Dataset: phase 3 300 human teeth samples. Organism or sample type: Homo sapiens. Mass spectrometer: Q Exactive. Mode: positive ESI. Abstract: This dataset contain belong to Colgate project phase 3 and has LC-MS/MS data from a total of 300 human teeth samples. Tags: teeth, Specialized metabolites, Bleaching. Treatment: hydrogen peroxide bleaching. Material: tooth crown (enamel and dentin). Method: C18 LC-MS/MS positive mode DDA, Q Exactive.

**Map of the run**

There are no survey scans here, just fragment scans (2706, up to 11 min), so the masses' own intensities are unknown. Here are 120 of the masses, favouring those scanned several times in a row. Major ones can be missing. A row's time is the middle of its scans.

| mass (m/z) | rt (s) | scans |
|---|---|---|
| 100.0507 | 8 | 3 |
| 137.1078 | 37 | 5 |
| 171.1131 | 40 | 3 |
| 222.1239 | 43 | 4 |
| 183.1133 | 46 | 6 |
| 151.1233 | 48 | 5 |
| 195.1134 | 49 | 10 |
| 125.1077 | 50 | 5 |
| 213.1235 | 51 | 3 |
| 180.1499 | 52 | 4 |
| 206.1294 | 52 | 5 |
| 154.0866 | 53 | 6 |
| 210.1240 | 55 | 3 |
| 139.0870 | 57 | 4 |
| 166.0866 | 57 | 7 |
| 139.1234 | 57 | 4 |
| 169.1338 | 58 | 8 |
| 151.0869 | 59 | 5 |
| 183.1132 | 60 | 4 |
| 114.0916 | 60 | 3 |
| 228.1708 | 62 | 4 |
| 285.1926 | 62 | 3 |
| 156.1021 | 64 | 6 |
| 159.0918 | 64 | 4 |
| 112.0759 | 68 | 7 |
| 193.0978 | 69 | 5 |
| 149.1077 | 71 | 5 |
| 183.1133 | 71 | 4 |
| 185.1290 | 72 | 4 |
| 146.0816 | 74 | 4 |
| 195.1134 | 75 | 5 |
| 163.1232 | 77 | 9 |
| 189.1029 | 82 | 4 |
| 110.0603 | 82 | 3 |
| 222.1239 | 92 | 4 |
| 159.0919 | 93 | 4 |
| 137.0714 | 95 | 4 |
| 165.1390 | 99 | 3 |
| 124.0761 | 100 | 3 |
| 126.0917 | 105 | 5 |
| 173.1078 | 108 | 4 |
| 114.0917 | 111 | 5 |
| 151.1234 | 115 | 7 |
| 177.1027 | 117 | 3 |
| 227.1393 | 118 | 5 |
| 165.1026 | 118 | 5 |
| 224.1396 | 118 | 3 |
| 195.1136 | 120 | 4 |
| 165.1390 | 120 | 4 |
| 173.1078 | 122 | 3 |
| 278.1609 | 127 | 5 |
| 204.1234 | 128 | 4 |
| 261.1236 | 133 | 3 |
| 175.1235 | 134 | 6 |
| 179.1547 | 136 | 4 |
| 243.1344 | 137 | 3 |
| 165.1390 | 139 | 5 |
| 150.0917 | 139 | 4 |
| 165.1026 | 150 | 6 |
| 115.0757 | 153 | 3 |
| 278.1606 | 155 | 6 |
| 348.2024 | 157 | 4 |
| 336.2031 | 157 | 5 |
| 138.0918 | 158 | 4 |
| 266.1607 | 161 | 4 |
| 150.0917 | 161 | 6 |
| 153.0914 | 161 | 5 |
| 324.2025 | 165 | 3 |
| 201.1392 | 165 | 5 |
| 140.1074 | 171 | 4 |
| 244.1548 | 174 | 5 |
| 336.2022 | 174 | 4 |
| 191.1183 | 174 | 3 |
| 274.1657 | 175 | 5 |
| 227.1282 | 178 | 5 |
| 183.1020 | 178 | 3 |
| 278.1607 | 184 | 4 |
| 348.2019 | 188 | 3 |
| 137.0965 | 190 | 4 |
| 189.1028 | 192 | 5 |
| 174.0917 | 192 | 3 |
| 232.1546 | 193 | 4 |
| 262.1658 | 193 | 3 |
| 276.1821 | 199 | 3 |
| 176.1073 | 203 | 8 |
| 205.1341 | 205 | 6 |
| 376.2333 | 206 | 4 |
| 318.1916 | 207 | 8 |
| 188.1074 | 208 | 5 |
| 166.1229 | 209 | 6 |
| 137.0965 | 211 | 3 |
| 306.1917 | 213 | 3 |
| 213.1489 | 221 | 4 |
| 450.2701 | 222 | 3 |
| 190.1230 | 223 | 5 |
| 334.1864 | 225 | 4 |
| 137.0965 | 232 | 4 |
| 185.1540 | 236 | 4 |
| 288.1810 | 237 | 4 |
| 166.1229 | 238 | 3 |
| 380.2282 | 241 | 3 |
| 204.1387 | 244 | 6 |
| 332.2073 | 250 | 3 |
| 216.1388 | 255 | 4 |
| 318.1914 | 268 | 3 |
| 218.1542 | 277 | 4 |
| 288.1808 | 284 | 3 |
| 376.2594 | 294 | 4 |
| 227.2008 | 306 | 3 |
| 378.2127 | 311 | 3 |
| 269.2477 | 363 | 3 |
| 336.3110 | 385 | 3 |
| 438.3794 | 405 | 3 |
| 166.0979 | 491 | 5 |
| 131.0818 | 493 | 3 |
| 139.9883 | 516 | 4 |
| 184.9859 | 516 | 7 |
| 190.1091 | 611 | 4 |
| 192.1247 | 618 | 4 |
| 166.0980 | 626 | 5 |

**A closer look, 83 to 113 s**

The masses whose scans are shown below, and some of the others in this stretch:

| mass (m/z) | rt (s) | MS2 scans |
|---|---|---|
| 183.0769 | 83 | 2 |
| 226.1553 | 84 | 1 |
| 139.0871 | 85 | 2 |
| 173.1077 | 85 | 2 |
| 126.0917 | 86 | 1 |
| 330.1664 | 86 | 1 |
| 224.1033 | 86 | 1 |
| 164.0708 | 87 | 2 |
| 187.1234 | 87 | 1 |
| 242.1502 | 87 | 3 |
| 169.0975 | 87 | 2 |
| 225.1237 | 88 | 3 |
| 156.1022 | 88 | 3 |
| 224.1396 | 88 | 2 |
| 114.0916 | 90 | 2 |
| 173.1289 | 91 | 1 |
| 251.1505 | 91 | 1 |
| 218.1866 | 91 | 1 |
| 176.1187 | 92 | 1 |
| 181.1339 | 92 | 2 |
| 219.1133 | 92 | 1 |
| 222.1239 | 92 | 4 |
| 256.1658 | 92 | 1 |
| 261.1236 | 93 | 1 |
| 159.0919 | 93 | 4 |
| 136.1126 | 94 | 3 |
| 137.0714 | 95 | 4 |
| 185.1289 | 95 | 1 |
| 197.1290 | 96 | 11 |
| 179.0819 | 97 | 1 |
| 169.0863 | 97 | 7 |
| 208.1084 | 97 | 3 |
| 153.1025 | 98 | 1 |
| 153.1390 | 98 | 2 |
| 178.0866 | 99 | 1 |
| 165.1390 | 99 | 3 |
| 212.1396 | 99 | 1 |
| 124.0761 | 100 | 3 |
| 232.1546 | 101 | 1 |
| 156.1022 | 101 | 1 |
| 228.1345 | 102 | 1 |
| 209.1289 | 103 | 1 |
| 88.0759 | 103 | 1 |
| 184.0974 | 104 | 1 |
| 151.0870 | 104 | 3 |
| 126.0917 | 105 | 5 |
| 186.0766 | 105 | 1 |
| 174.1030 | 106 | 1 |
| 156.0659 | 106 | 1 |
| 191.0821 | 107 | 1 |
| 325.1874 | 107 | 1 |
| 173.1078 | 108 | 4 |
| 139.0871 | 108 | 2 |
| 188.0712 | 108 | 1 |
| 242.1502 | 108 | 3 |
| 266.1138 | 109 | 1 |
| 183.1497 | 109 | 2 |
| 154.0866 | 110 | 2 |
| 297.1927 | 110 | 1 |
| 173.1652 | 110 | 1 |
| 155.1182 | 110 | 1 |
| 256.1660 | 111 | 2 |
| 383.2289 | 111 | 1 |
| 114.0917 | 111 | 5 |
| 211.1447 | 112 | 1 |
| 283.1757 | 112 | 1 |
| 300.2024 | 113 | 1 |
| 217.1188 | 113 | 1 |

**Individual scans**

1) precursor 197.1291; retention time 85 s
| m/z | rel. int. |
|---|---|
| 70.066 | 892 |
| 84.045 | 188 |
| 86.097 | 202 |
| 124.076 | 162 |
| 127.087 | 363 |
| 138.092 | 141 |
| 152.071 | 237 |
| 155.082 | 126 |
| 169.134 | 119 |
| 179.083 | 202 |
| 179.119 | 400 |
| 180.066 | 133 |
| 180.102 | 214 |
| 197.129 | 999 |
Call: The ion is C10H17N2O2+.
Assigned peaks:
70.066 = C4H8N+
84.045 = C4H6NO+
86.097 = C5H12N+
124.076 = C7H10NO+ (C3H7NO lost)
127.087 = C6H11N2O+ (C4H6O lost)
138.092 = C8H12NO+ (C2H5NO lost)
152.071 = C8H10NO2+ (C2H7N lost)
155.082 = C7H11N2O2+ (C3H6 lost)
169.134 = C9H17N2O+ (CO lost)
179.119 = C10H15N2O+ (H2O lost)
180.102 = C10H14NO2+ (NH3 lost)
197.129 = precursor

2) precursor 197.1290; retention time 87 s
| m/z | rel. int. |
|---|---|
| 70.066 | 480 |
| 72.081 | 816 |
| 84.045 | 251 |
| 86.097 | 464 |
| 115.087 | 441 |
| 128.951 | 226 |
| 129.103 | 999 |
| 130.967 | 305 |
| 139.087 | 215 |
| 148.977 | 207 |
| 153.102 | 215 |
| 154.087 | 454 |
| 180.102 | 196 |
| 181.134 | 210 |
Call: Tentative composition C10H17N2O2+.
Assigned peaks:
70.066 = C4H8N+
72.081 = C4H10N+
84.045 = C4H6NO+
86.097 = C5H12N+
115.087 = C5H11N2O+ (C5H6O lost)
129.103 = C6H13N2O+ (C4H4O lost)
139.087 = C7H11N2O+ (C3H6O lost)
153.102 = C8H13N2O+ (C2H4O lost)
154.087 = C8H12NO2+ (C2H5N lost)
180.102 = C10H14NO2+ (NH3 lost)

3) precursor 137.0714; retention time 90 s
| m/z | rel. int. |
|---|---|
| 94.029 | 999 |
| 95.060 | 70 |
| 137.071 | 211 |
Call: The ion is C7H9N2O+.
Assigned peaks:
94.029 = C5H4NO+ (C2H5N lost)
95.060 = C5H7N2+ (C2H2O lost)
137.071 = precursor

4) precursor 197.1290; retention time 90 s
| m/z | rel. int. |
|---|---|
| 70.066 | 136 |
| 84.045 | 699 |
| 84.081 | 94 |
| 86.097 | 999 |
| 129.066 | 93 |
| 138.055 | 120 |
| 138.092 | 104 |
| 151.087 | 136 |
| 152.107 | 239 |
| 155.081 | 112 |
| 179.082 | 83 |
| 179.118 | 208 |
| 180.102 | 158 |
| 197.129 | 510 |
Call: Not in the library, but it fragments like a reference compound (C=CC=CC(=O)NCCCCCN) offset by +13.9793 = +O -H2. (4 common, 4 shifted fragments) Formula C10H16N2O2, [M+H]+. The scaffold is a hypothesis.
Assigned peaks:
84.045 = C4H6NO+
84.081 = C5H10N+
86.097 = C5H12N+
138.055 = C7H8NO2+ (C3H9N lost)
138.092 = C8H12NO+ (C2H5NO lost)
151.087 = C8H11N2O+ (C2H6O lost)
152.107 = C9H14NO+ (CH3NO lost)
155.081 = C7H11N2O2+ (C3H6 lost)
179.118 = C10H15N2O+ (H2O lost)
180.102 = C10H14NO2+ (NH3 lost)
197.129 = precursor

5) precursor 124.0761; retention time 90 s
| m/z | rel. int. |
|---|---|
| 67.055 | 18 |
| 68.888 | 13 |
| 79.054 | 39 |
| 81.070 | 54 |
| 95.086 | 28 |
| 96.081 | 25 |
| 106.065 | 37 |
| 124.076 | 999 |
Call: The ion is C7H10NO+.
Assigned peaks:
67.055 = C5H7+ (C2H3NO lost)
79.054 = C6H7+ (CH3NO lost)
81.070 = C6H9+ (HNCO lost)
96.081 = C6H10N+ (CO lost)
106.065 = C7H8N+ (H2O lost)
124.076 = precursor

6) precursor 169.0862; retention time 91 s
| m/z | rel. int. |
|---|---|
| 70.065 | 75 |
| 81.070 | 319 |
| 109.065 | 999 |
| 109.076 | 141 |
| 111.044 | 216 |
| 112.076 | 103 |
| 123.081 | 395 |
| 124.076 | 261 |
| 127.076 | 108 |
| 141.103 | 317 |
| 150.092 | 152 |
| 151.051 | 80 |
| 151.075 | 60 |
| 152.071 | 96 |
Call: The ion is C9H13O3+. Possibly formed in the source.
Assigned peaks:
81.070 = C6H9+ (C3H4O3 lost)
109.065 = C7H9O+ (C2H4O2 lost)
111.044 = C6H7O2+ (C3H6O lost)
123.081 = C8H11O+ (CH2O2 lost)
127.076 = C7H11O2+ (C2H2O lost)
151.075 = C9H11O2+ (H2O lost)

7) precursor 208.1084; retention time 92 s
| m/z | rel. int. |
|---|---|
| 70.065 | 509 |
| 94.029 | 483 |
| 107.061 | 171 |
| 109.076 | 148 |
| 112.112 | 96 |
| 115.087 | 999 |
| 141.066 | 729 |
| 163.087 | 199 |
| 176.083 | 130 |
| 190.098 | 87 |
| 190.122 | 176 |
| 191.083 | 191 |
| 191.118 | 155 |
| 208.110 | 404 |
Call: Likely formula C10H13N3O2 ([M+H]+, ion C10H14N3O2+).
Candidates for C10H13N3O2 [M+H]+, with the chance of each:
0.35 N-(2-oxopiperidin-3-yl)-1H-pyrrole-2-carboxamide, O=C(NC1CCCNC1=O)c1ccc[nH]1
0.07 1-(1H-pyrrole-2-carbonyl)pyrrolidine-2-carboxamide, NC(=O)C1CCCN1C(=O)c1ccc[nH]1
0.58 something else
Assigned peaks:
70.065 = C4H8N+
94.029 = C5H4NO+
107.061 = C6H7N2+
109.076 = C6H9N2+ (C4H5NO2 lost)
112.112 = C7H14N+ (C3N2O2 lost)
115.087 = C5H11N2O+ (C5H3NO lost)
141.066 = C6H9N2O2+ (C4H5N lost)
163.087 = C9H11N2O+ (CH3NO lost)
176.083 = C9H10N3O+ (CH4O lost)
190.098 = C10H12N3O+ (H2O lost)
191.083 = C10H11N2O2+ (NH3 lost)
208.110 = precursor

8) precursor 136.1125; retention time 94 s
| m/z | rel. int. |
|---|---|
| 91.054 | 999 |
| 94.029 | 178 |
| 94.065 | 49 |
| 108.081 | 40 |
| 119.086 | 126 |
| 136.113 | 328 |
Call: The ion is C9H14N+.
Assigned peaks:
91.054 = C7H7+ (C2H7N lost)
94.065 = C6H8N+ (C3H6 lost)
119.086 = C9H11+ (NH3 lost)
136.113 = precursor

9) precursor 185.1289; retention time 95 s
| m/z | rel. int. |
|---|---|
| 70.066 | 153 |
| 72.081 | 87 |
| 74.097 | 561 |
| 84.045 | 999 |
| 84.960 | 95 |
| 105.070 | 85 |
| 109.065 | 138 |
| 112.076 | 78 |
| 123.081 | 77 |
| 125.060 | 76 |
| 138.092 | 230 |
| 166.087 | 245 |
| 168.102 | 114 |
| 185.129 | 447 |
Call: The ion is C9H17N2O2+. Likely class: Carboxylic acids and derivatives.
Assigned peaks:
70.066 = C4H8N+
72.081 = C4H10N+
74.097 = C4H12N+
84.045 = C4H6NO+
105.070 = C8H9+
109.065 = C7H9O+ (C2H8N2O lost)
112.076 = C6H10NO+ (C3H7NO lost)
123.081 = C8H11O+ (CH6N2O lost)
125.060 = C7H9O2+ (C2H8N2 lost)
138.092 = C8H12NO+ (CH5NO lost)
168.102 = C9H14NO2+ (NH3 lost)
185.129 = precursor

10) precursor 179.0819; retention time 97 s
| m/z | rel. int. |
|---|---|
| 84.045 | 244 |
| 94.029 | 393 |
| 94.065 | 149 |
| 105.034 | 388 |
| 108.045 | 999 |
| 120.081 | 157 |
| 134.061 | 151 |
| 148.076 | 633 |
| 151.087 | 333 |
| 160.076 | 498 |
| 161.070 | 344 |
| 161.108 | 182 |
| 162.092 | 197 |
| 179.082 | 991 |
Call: The ion is C9H11N2O2+.
Assigned peaks:
84.045 = C4H6NO+ (C5H5NO lost)
94.029 = C5H4NO+ (C4H7NO lost)
94.065 = C6H8N+ (C3H3NO2 lost)
105.034 = C7H5O+ (C2H6N2O lost)
108.045 = C6H6NO+ (C3H5NO lost)
120.081 = C8H10N+ (CHNO2 lost)
134.061 = C8H8NO+ (CH3NO lost)
151.087 = C8H11N2O+ (CO lost)
179.082 = precursor

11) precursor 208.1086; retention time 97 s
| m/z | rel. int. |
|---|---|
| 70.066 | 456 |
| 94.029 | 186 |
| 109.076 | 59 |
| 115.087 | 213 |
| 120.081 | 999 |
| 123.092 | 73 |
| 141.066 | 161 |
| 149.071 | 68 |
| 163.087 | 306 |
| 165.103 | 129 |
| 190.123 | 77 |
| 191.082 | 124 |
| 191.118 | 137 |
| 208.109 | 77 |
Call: The ion is C10H14N3O2+.
Assigned peaks:
70.066 = C4H8N+
94.029 = C5H4NO+
109.076 = C6H9N2+ (C4H5NO2 lost)
115.087 = C5H11N2O+ (C5H3NO lost)
120.081 = C8H10N+ (C2H4N2O2 lost)
123.092 = C7H11N2+ (C3H3NO2 lost)
141.066 = C6H9N2O2+ (C4H5N lost)
149.071 = C8H9N2O+ (C2H5NO lost)
163.087 = C9H11N2O+ (CH3NO lost)
165.103 = C9H13N2O+ (HNCO lost)
191.082 = C10H11N2O2+ (NH3 lost)
208.109 = precursor

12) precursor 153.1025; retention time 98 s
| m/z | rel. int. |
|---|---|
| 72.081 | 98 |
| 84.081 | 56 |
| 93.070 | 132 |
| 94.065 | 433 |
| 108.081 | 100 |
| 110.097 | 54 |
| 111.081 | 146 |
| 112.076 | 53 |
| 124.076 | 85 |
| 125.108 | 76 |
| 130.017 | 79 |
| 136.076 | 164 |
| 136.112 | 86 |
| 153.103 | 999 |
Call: The ion is C8H13N2O+.
Assigned peaks:
72.081 = C4H10N+ (C4H3NO lost)
84.081 = C5H10N+ (C3H3NO lost)
93.070 = C7H9+ (CH4N2O lost)
94.065 = C6H8N+ (C2H5NO lost)
108.081 = C7H10N+ (CH3NO lost)
110.097 = C7H12N+ (HNCO lost)
111.081 = C7H11O+ (CH2N2 lost)
112.076 = C6H10NO+ (C2H3N lost)
124.076 = C7H10NO+ (CH3N lost)
125.108 = C7H13N2+ (CO lost)
136.076 = C8H10NO+ (NH3 lost)
153.103 = precursor

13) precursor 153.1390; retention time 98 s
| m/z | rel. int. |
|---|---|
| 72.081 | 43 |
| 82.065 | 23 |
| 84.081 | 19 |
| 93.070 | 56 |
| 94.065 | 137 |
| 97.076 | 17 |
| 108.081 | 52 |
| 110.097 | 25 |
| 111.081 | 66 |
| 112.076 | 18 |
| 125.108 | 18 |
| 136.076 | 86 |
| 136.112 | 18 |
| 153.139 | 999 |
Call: The ion is C9H17N2+.
Assigned peaks:
72.081 = C4H10N+ (C5H7N lost)
82.065 = C5H8N+ (C4H9N lost)
84.081 = C5H10N+ (C4H7N lost)
93.070 = C7H9+ (C2H8N2 lost)
94.065 = C6H8N+ (C3H9N lost)
97.076 = C5H9N2+ (C4H8 lost)
108.081 = C7H10N+ (C2H7N lost)
110.097 = C7H12N+ (C2H5N lost)
125.108 = C7H13N2+ (C2H4 lost)
136.112 = C9H14N+ (NH3 lost)
153.139 = precursor

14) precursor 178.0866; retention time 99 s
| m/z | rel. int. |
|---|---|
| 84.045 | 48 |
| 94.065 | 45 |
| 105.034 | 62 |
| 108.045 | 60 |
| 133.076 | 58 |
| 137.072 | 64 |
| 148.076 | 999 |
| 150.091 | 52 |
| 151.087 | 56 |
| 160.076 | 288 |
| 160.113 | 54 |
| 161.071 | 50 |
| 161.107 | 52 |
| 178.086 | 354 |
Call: The ion is C10H12NO2+.
Assigned peaks:
84.045 = C4H6NO+ (C6H6O lost)
94.065 = C6H8N+ (C4H4O2 lost)
105.034 = C7H5O+ (C3H7NO lost)
108.045 = C6H6NO+ (C4H6O lost)
148.076 = C9H10NO+ (CH2O lost)
150.091 = C9H12NO+ (CO lost)
160.076 = C10H10NO+ (H2O lost)
178.086 = precursor

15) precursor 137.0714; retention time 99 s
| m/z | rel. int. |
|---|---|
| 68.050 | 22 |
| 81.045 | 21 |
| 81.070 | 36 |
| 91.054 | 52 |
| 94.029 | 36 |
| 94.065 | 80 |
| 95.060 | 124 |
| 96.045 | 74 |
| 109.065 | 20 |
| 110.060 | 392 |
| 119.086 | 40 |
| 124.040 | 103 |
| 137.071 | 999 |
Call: The ion is C7H9N2O+.
Assigned peaks:
68.050 = C4H6N+ (C3H3NO lost)
81.045 = C4H5N2+ (C3H4O lost)
81.070 = C6H9+ (CN2O lost)
94.029 = C5H4NO+ (C2H5N lost)
94.065 = C6H8N+ (HNCO lost)
95.060 = C5H7N2+ (C2H2O lost)
96.045 = C5H6NO+ (C2H3N lost)
110.060 = C6H8NO+ (HCN lost)
137.071 = precursor

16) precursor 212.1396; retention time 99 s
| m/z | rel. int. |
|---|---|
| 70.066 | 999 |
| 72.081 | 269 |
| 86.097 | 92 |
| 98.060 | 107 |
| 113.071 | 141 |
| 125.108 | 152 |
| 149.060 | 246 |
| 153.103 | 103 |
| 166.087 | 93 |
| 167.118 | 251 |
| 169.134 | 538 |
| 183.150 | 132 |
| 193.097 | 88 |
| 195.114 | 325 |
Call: The ion is C10H18N3O2+.
Assigned peaks:
70.066 = C4H8N+
72.081 = C4H10N+
86.097 = C5H12N+
98.060 = C5H8NO+
113.071 = C5H9N2O+ (C5H9NO lost)
125.108 = C7H13N2+ (C3H5NO2 lost)
153.103 = C8H13N2O+ (C2H5NO lost)
166.087 = C9H12NO2+ (CH6N2 lost)
167.118 = C9H15N2O+ (CH3NO lost)
169.134 = C9H17N2O+ (HNCO lost)
195.114 = C10H15N2O2+ (NH3 lost)

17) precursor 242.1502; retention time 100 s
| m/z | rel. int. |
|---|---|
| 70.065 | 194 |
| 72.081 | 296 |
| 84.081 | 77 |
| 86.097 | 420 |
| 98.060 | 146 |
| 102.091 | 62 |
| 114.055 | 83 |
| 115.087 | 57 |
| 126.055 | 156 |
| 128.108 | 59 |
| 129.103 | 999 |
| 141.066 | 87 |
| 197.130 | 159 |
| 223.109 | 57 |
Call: Likely formula C11H19N3O3 ([M+H]+, ion C11H20N3O3+). Likely class: Carboxylic acids and derivatives.
Assigned peaks:
70.065 = C4H8N+
72.081 = C4H10N+
84.081 = C5H10N+
86.097 = C5H12N+
98.060 = C5H8NO+
102.091 = C5H12NO+
114.055 = C5H8NO2+
115.087 = C5H11N2O+
126.055 = C6H8NO2+
128.108 = C7H14NO+
129.103 = C6H13N2O+
141.066 = C6H9N2O2+
197.130 = C10H17N2O2+ (CH3NO lost)

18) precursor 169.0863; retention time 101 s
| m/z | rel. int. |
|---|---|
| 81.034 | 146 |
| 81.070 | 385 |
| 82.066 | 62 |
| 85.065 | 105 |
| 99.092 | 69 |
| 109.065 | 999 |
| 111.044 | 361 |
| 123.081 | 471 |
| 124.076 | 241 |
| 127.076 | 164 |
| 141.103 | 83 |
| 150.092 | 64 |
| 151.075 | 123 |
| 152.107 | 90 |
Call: The ion is C9H13O3+.
Assigned peaks:
81.034 = C5H5O+ (C4H8O2 lost)
81.070 = C6H9+ (C3H4O3 lost)
85.065 = C5H9O+ (C4H4O2 lost)
109.065 = C7H9O+ (C2H4O2 lost)
111.044 = C6H7O2+ (C3H6O lost)
123.081 = C8H11O+ (CH2O2 lost)
127.076 = C7H11O2+ (C2H2O lost)
151.075 = C9H11O2+ (H2O lost)

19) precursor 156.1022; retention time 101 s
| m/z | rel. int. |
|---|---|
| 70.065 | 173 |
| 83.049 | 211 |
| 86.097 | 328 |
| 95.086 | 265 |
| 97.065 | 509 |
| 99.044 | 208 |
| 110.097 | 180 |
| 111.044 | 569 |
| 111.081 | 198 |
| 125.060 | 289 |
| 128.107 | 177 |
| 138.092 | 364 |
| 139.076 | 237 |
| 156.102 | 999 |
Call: The ion is C8H14NO2+.
Assigned peaks:
70.065 = C4H8N+ (C4H6O2 lost)
83.049 = C5H7O+ (C3H7NO lost)
86.097 = C5H12N+ (C3H2O2 lost)
95.086 = C7H11+ (CH3NO2 lost)
97.065 = C6H9O+ (C2H5NO lost)
99.044 = C5H7O2+ (C3H7N lost)
110.097 = C7H12N+ (CH2O2 lost)
111.044 = C6H7O2+ (C2H7N lost)
111.081 = C7H11O+ (CH3NO lost)
125.060 = C7H9O2+ (CH5N lost)
128.107 = C7H14NO+ (CO lost)
138.092 = C8H12NO+ (H2O lost)
139.076 = C8H11O2+ (NH3 lost)
156.102 = precursor

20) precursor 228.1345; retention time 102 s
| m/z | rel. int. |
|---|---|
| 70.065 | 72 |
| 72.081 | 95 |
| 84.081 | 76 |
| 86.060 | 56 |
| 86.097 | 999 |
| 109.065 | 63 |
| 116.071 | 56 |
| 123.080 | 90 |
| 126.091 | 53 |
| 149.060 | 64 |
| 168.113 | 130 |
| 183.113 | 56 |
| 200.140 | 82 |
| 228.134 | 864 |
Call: The ion is C10H18N3O3+. This ion alone may not settle the call.
Assigned peaks:
70.065 = C4H8N+
72.081 = C4H10N+
84.081 = C5H10N+
86.060 = C4H8NO+
86.097 = C5H12N+
109.065 = C7H9O+
116.071 = C5H10NO2+
123.080 = C8H11O+
126.091 = C7H12NO+
149.060 = C9H9O2+
168.113 = C8H14N3O+ (C2H4O2 lost)
183.113 = C9H15N2O2+ (CH3NO lost)
200.140 = C9H18N3O2+ (CO lost)
228.134 = precursor

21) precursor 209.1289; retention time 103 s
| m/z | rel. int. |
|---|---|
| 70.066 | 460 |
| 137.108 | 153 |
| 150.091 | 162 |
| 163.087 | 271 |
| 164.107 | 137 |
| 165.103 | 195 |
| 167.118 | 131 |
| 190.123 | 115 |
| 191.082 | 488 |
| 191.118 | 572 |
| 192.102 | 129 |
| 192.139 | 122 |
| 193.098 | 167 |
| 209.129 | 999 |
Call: The ion is C11H17N2O2+.
Assigned peaks:
70.066 = C4H8N+
137.108 = C8H13N2+ (C3H4O2 lost)
150.091 = C9H12NO+ (C2H5NO lost)
163.087 = C9H11N2O+ (C2H6O lost)
164.107 = C10H14NO+ (CH3NO lost)
165.103 = C9H13N2O+ (C2H4O lost)
167.118 = C9H15N2O+ (C2H2O lost)
191.118 = C11H15N2O+ (H2O lost)
192.102 = C11H14NO2+ (NH3 lost)
193.098 = C10H13N2O2+ (CH4 lost)
209.129 = precursor

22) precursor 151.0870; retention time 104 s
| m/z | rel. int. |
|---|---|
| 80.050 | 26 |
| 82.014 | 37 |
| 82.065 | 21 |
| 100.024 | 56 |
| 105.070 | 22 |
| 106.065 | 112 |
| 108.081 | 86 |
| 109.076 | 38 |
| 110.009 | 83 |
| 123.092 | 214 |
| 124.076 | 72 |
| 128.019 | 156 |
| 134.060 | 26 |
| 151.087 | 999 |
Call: The ion is C8H11N2O+.
Assigned peaks:
80.050 = C5H6N+ (C3H5NO lost)
82.065 = C5H8N+ (C3H3NO lost)
106.065 = C7H8N+ (CH3NO lost)
108.081 = C7H10N+ (HNCO lost)
109.076 = C6H9N2+ (C2H2O lost)
123.092 = C7H11N2+ (CO lost)
124.076 = C7H10NO+ (HCN lost)
134.060 = C8H8NO+ (NH3 lost)
151.087 = precursor

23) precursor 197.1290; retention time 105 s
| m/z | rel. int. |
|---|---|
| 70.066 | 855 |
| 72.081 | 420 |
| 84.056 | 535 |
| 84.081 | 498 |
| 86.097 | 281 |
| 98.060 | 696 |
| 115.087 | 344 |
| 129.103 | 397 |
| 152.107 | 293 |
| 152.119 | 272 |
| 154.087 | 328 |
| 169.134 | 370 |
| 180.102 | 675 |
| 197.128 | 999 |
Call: Tentative composition C10H17N2O2+.
Assigned peaks:
70.066 = C4H8N+
72.081 = C4H10N+
84.081 = C5H10N+
86.097 = C5H12N+
98.060 = C5H8NO+ (C5H9NO lost)
115.087 = C5H11N2O+ (C5H6O lost)
129.103 = C6H13N2O+ (C4H4O lost)
152.107 = C9H14NO+ (CH3NO lost)
154.087 = C8H12NO2+ (C2H5N lost)
169.134 = C9H17N2O+ (CO lost)
180.102 = C10H14NO2+ (NH3 lost)
197.128 = precursor

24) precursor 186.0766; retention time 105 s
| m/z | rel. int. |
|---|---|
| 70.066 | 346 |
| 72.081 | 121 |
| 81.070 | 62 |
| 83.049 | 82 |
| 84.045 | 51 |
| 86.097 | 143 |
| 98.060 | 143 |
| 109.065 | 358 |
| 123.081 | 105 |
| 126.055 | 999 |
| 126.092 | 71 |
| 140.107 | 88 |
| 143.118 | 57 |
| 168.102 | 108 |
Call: The ion is C8H12NO4+.
Assigned peaks:
70.066 = C4H8N+
72.081 = C4H10N+
81.070 = C6H9+
83.049 = C5H7O+
84.045 = C4H6NO+
86.097 = C5H12N+ (C3O4 lost)
98.060 = C5H8NO+ (C3H4O3 lost)
109.065 = C7H9O+ (CH3NO3 lost)
126.055 = C6H8NO2+ (C2H4O2 lost)

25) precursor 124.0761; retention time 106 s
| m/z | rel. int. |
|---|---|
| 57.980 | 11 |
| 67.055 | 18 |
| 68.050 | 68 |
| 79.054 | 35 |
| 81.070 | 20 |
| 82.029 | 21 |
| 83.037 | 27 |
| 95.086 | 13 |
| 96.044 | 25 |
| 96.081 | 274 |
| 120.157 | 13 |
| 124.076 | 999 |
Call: The ion is C7H10NO+.
Assigned peaks:
67.055 = C5H7+ (C2H3NO lost)
68.050 = C4H6N+ (C3H4O lost)
79.054 = C6H7+ (CH3NO lost)
81.070 = C6H9+ (HNCO lost)
82.029 = C4H4NO+ (C3H6 lost)
96.044 = C5H6NO+ (C2H4 lost)
96.081 = C6H10N+ (CO lost)
124.076 = precursor

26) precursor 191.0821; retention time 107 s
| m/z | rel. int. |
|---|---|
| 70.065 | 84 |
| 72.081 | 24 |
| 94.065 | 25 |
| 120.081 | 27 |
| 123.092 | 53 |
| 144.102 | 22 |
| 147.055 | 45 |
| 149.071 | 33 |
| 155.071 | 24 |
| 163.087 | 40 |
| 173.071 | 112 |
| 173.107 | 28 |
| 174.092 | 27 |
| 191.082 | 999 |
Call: Tentative composition C10H11N2O2+.
Assigned peaks:
70.065 = C4H8N+
94.065 = C6H8N+ (C4H3NO2 lost)
120.081 = C8H10N+ (C2HNO2 lost)
147.055 = C8H7N2O+ (C2H4O lost)
149.071 = C8H9N2O+ (C2H2O lost)
163.087 = C9H11N2O+ (CO lost)
173.071 = C10H9N2O+ (H2O lost)
191.082 = precursor

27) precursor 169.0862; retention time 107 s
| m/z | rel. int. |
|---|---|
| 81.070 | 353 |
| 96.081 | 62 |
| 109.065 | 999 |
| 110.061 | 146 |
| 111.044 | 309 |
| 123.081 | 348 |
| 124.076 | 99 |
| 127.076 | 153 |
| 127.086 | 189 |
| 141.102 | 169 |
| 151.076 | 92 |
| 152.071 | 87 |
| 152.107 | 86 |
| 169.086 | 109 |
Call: Likely formula C9H12O3 ([M+H]+, ion C9H13O3+).
Candidates for C9H12O3 [M+H]+, with the chance of each:
0.22 3-methyl-2-(3-oxobutyl)-2H-furan-5-one, CC(=O)CCC1OC(=O)C=C1C
0.10 3,5-dimethyl-5-(2-oxopropyl)furan-2-one, CC(=O)CC1(C)C=C(C)C(=O)O1
0.05 CC(=O)CCC1=C(C)COC1=O (in silico)
0.63 something else
Assigned peaks:
81.070 = C6H9+ (C3H4O3 lost)
109.065 = C7H9O+ (C2H4O2 lost)
111.044 = C6H7O2+ (C3H6O lost)
123.081 = C8H11O+ (CH2O2 lost)
127.076 = C7H11O2+ (C2H2O lost)
151.076 = C9H11O2+ (H2O lost)
169.086 = precursor

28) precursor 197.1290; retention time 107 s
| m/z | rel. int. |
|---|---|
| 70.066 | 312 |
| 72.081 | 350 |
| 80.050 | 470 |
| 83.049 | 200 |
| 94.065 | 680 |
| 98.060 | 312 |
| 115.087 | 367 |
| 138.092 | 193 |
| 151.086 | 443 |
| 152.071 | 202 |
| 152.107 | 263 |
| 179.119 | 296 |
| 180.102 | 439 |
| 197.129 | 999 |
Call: The ion is C10H17N2O2+.
Assigned peaks:
70.066 = C4H8N+
72.081 = C4H10N+
80.050 = C5H6N+
83.049 = C5H7O+
94.065 = C6H8N+
98.060 = C5H8NO+ (C5H9NO lost)
115.087 = C5H11N2O+ (C5H6O lost)
138.092 = C8H12NO+ (C2H5NO lost)
151.086 = C8H11N2O+ (C2H6O lost)
152.071 = C8H10NO2+ (C2H7N lost)
152.107 = C9H14NO+ (CH3NO lost)
179.119 = C10H15N2O+ (H2O lost)
180.102 = C10H14NO2+ (NH3 lost)
197.129 = precursor

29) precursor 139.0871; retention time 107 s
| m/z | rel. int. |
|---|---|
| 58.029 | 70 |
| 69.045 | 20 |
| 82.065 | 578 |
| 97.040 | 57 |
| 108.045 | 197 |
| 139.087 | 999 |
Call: Likely formula C7H10N2O ([M+H]+, ion C7H11N2O+).
Assigned peaks:
58.029 = C2H4NO+ (C5H7N lost)
82.065 = C5H8N+ (C2H3NO lost)
97.040 = C4H5N2O+ (C3H6 lost)
108.045 = C6H6NO+ (CH5N lost)
139.087 = precursor

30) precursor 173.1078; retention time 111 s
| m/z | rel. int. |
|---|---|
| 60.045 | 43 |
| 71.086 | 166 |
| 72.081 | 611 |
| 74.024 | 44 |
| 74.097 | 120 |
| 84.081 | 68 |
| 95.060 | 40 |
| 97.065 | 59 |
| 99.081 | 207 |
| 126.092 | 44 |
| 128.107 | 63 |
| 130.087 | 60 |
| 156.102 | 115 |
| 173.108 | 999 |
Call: Tentative composition C11H13N2+.

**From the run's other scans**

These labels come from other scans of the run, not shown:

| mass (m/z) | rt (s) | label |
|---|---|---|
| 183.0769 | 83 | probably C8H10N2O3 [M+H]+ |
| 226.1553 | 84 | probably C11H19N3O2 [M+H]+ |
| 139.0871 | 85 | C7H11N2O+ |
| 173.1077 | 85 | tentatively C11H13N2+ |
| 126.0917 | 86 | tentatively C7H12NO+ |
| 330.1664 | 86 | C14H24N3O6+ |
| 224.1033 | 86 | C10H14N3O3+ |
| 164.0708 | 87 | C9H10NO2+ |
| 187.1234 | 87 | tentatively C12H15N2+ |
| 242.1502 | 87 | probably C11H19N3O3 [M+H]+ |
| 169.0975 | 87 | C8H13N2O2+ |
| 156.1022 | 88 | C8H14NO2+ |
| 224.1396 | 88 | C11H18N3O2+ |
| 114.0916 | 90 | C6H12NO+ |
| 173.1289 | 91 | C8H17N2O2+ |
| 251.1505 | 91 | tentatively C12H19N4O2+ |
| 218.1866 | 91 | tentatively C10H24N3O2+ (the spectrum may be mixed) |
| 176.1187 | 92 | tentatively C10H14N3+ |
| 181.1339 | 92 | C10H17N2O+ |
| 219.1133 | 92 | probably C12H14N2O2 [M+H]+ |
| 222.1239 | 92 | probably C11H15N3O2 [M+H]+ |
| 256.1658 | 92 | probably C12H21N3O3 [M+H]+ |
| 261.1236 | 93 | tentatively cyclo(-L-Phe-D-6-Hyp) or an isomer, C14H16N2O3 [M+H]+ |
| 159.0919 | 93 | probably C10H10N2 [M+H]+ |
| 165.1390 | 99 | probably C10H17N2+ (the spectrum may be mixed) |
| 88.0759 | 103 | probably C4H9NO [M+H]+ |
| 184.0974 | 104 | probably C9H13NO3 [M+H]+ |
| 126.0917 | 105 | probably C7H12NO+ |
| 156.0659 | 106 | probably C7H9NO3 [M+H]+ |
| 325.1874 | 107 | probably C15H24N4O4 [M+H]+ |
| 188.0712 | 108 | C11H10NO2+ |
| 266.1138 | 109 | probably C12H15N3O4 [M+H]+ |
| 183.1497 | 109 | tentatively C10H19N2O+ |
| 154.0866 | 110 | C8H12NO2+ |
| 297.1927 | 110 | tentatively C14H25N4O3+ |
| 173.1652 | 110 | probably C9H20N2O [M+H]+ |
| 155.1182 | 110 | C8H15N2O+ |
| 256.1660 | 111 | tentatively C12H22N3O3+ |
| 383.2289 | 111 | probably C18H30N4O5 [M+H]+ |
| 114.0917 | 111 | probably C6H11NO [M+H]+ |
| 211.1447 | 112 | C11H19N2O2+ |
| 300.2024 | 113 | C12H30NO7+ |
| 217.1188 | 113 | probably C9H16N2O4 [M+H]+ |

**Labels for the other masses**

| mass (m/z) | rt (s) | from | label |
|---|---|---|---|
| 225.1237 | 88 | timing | probably [M+H-NH3]+ of the molecule that gives 242.1502 (C11H19N3O3) |
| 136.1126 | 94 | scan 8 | C9H14N+ |
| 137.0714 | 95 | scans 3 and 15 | C7H9N2O+ |
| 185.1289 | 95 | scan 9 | C9H17N2O2+ |
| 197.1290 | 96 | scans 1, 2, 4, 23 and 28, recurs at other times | probably C10H16N2O2 [M+H]+ (perhaps background, or a peak's tail) |
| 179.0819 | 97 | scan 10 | C9H11N2O2+ |
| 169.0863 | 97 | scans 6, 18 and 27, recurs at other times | probably C9H12O3 [M+H]+ (perhaps background, or a peak's tail) |
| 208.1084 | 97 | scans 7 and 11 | probably C10H13N3O2 [M+H]+ |
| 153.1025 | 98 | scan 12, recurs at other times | C8H13N2O+ (perhaps background, or a peak's tail) |
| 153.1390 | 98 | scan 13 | C9H17N2+ |
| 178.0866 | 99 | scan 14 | C10H12NO2+ |
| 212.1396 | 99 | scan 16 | C10H18N3O2+ |
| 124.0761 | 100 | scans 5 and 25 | C7H10NO+ |
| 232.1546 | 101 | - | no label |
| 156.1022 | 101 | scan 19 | C8H14NO2+ |
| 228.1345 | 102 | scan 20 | probably C10H18N3O3+ |
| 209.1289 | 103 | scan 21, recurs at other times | C11H17N2O2+ (perhaps background, or a peak's tail) |
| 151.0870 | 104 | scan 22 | C8H11N2O+ |
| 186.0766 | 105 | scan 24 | C8H12NO4+ |
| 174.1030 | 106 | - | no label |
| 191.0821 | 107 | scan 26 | tentatively C10H11N2O2+ |
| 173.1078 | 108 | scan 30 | tentatively C11H13N2+ |
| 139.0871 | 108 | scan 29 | probably C7H10N2O [M+H]+ |
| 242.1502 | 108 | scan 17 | probably C11H19N3O3 [M+H]+ |
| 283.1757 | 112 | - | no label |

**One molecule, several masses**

- At 87 s, 2 masses probably come from one molecule, C11H19N3O3: 242.1502 [M+H]+ and 225.1237 [M+H-NH3]+.